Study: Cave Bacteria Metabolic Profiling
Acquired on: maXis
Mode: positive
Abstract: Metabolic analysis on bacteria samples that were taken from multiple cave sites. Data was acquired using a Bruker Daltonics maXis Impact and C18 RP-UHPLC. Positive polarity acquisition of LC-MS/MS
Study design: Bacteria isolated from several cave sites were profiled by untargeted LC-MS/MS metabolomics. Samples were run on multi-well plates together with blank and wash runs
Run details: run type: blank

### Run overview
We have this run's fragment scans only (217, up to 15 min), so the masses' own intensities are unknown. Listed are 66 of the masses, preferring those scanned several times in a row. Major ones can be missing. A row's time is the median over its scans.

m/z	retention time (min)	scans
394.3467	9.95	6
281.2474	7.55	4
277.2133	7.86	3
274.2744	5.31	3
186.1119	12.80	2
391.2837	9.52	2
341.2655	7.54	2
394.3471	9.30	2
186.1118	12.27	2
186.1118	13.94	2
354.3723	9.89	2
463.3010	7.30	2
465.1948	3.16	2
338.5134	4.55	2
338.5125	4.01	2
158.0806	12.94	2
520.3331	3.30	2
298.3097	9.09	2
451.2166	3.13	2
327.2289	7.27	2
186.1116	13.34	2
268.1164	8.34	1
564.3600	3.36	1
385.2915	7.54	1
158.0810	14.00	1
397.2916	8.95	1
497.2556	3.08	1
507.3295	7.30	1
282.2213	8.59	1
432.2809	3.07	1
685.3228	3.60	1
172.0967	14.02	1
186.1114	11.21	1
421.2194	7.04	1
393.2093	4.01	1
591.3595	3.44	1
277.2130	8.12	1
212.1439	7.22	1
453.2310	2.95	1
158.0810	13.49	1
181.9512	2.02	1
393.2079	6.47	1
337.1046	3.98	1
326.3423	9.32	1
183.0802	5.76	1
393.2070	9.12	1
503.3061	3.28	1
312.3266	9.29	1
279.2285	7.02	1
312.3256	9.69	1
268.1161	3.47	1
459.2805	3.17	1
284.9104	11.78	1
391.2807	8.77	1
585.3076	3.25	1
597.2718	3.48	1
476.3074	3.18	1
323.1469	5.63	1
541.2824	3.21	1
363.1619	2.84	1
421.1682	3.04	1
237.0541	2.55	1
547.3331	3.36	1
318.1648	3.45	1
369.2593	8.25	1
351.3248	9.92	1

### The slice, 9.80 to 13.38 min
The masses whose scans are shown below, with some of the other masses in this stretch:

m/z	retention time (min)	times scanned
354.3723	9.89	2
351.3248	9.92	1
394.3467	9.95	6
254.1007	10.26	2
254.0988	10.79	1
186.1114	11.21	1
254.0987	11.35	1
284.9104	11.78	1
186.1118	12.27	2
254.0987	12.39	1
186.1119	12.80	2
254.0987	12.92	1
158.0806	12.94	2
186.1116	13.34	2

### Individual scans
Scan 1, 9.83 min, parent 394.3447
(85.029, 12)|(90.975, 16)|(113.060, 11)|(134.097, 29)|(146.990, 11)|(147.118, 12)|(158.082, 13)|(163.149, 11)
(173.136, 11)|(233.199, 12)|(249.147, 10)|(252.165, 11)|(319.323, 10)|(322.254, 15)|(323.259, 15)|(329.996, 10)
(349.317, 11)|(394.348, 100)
Composition C28H44N+; not identified further. A better scan would help confirm this.

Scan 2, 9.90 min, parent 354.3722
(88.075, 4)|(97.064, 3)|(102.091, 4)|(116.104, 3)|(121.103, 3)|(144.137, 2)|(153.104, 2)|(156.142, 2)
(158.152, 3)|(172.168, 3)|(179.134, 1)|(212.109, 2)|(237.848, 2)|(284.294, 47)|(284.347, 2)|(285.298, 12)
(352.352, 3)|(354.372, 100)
C23H48NO+; most likely C23H47NO as [M+H]+. No structure assigned. Confidence 0.93. Likely class: Fatty Acyls.
Peak assignments: 88.075 C4H10NO+; 97.064 C6H9O+; 102.091 C5H12NO+; 158.152 C9H20NO+; 172.168 C10H22NO+; 284.294 C18H38NO+ (loss of C5H10); 354.372 precursor
Possible structures for C23H47NO [M+H]+ (probability): amylamine-C18:0, CCCCCCCCCCCCCCCCCC(=O)NCCCCC: 23%; N-(3-methylbutyl)octadecanamide, CCCCCCCCCCCCCCCCCC(=O)NCCC(C)C: 13%; CCCCCCCCCCCCCCCCCC(=O)NCC(C)CC (in silico): 9%; none of these: 55%

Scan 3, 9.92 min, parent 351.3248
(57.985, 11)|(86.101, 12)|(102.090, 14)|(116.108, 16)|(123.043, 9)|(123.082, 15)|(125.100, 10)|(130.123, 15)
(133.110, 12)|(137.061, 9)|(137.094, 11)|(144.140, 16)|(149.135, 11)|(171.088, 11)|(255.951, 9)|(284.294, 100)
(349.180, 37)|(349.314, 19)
Fragments with one fitting formula: 123.082 C8H11O+. Formula: undetermined. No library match.

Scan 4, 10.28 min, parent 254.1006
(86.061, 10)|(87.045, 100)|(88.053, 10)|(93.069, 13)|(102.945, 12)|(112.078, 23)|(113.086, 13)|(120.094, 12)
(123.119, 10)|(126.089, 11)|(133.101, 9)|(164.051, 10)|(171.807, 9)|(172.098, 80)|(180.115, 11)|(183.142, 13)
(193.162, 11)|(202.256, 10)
C10H17NNaO5+; most likely C10H17NO5 as [M+Na]+. No structure assigned. A better scan would help confirm this. Confidence 0.71.
Peak assignments: 86.061 C4H8NO+; 87.045 C4H7O2+; 126.089 C5H13NNaO+; 133.101 C10H13+; 172.098 C8H14NO3+ (loss of C2H3NaO2)
Possible structures for C10H17NO5 [M+Na]+ (probability): 2-[acetyl(2-acetyloxyethyl)amino]ethyl acetate, CC(=O)OCCN(CCOC(C)=O)C(C)=O: 32%; none of these: 68%

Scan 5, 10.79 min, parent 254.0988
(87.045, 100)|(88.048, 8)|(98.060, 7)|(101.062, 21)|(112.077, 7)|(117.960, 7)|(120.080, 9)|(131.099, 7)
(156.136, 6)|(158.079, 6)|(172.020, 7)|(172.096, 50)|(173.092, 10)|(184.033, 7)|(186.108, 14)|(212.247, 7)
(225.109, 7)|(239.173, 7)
C10H17NNaO5+; most likely C10H17NO5 as [M+Na]+. No structure assigned. Confidence 0.74. Likely class: Carboxylic acids and derivatives. A better scan would help confirm this.
Peak assignments: 87.045 C4H7O2+; 98.060 C5H8NO+; 101.062 C5H9O2+; 112.077 C6H10NO+; 158.079 C5H13NNaO3+ (loss of C5H4O2)
Possible structures for C10H17NO5 [M+Na]+ (probability): 2-[acetyl(2-acetyloxyethyl)amino]ethyl acetate, CC(=O)OCCN(CCOC(C)=O)C(C)=O: 37%; none of these: 63%

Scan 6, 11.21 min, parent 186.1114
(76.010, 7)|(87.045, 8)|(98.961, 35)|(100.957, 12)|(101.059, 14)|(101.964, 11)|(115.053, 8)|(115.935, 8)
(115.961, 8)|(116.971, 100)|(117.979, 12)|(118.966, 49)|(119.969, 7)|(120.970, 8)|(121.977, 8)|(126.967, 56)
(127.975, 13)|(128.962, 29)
Reads as inorganic or metal-containing ion. A better scan would help confirm this. Confidence 0.78.

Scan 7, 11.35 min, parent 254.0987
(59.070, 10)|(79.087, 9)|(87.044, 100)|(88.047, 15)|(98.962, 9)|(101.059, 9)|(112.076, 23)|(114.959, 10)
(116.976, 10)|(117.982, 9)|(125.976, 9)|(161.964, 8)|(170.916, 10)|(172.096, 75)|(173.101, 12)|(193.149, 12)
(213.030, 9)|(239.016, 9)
Tentative composition C10H17NNaO5+. Confidence 0.58.
Peak assignments: 87.044 C4H7O2+; 101.059 C5H9O2+; 112.076 C6H10NO+
Possible structures for C10H17NO5 [M+Na]+ (probability): 2-[acetyl(2-acetyloxyethyl)amino]ethyl acetate, CC(=O)OCCN(CCOC(C)=O)C(C)=O: 38%; none of these: 62%

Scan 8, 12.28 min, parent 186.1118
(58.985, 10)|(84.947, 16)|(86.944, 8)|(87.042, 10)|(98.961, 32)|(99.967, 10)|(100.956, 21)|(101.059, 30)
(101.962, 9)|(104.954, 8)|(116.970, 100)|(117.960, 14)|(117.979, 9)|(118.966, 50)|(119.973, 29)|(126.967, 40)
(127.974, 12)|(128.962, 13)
Tentative composition C9H16NO3+. The call may need more than this one scan. Some main peaks are unassigned, so the spectrum may be mixed.

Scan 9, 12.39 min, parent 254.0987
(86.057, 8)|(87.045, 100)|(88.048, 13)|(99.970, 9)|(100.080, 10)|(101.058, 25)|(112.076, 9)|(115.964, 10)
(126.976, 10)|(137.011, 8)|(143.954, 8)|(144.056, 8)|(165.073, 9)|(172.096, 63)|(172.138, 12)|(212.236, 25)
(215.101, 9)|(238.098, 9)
C10H17NNaO5+; most likely C10H17NO5 as [M+Na]+. No structure assigned. Confidence 0.75. Likely class: Carboxylic acids and derivatives. A better scan would help confirm this.
Peak assignments: 87.045 C4H7O2+; 101.058 C5H9O2+; 112.076 C6H10NO+
Possible structures for C10H17NO5 [M+Na]+ (probability): 2-[acetyl(2-acetyloxyethyl)amino]ethyl acetate, CC(=O)OCCN(CCOC(C)=O)C(C)=O: 37%; none of these: 63%

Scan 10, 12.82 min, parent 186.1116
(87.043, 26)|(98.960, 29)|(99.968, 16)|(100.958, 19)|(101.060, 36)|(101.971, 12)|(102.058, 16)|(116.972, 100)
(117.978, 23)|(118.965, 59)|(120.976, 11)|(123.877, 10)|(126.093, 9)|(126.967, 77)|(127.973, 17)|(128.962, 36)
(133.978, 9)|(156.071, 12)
Tentative composition C9H16NO3+. The call may need more than this one scan. Some main peaks are unassigned, so the spectrum may be mixed.

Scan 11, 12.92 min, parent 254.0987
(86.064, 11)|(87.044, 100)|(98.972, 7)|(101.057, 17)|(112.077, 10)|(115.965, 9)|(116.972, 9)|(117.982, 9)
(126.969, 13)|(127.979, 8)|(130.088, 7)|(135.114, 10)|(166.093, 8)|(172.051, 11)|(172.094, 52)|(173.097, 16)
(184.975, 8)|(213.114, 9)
C10H17NNaO5+; most likely C10H17NO5 as [M+Na]+. No structure assigned. Confidence 0.75. Likely class: Carboxylic acids and derivatives. A better scan would help confirm this.
Peak assignments: 87.044 C4H7O2+; 112.077 C6H10NO+; 130.088 C6H12NO2+; 172.094 C6H15NNaO3+ (loss of C4H2O2)
Possible structures for C10H17NO5 [M+Na]+ (probability): 2-[acetyl(2-acetyloxyethyl)amino]ethyl acetate, CC(=O)OCCN(CCOC(C)=O)C(C)=O: 37%; none of these: 63%

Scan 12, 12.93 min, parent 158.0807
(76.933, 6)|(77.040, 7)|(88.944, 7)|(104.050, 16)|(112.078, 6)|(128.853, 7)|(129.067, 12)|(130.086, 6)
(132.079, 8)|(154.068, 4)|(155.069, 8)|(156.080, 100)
Composition C7H12NO3+; not identified further. A better scan would help confirm this. Some main peaks are unassigned, so the spectrum may be mixed.

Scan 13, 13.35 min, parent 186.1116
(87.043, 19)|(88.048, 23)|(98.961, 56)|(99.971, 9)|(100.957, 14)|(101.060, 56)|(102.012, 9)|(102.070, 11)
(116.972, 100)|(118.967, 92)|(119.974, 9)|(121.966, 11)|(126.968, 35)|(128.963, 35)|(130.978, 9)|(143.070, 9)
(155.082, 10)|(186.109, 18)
Tentative composition C9H16NO3+. The call may need more than this one scan. Some main peaks are unassigned, so the spectrum may be mixed.

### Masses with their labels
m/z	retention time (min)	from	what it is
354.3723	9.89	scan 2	probably C23H47NO [M+H]+
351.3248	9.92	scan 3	unassigned
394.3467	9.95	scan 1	probably C28H44N+
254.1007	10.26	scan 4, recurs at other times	probably C10H17NO5 [M+Na]+ (perhaps background, or a peak's tail)
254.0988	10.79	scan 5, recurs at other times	probably C10H17NO5 [M+Na]+ (perhaps background, or a peak's tail)
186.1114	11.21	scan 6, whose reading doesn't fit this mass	unassigned
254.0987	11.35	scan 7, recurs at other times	tentatively C10H17NNaO5+ (perhaps background, or a peak's tail)
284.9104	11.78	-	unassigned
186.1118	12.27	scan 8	tentatively C9H16NO3+ (the spectrum may be mixed)
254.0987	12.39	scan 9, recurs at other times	probably C10H17NO5 [M+Na]+ (perhaps background, or a peak's tail)
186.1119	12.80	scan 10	tentatively C9H16NO3+ (the spectrum may be mixed)
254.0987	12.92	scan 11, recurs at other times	probably C10H17NO5 [M+Na]+ (perhaps background, or a peak's tail)
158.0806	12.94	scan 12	probably C7H12NO3+ (the spectrum may be mixed)
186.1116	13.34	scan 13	tentatively C9H16NO3+ (the spectrum may be mixed)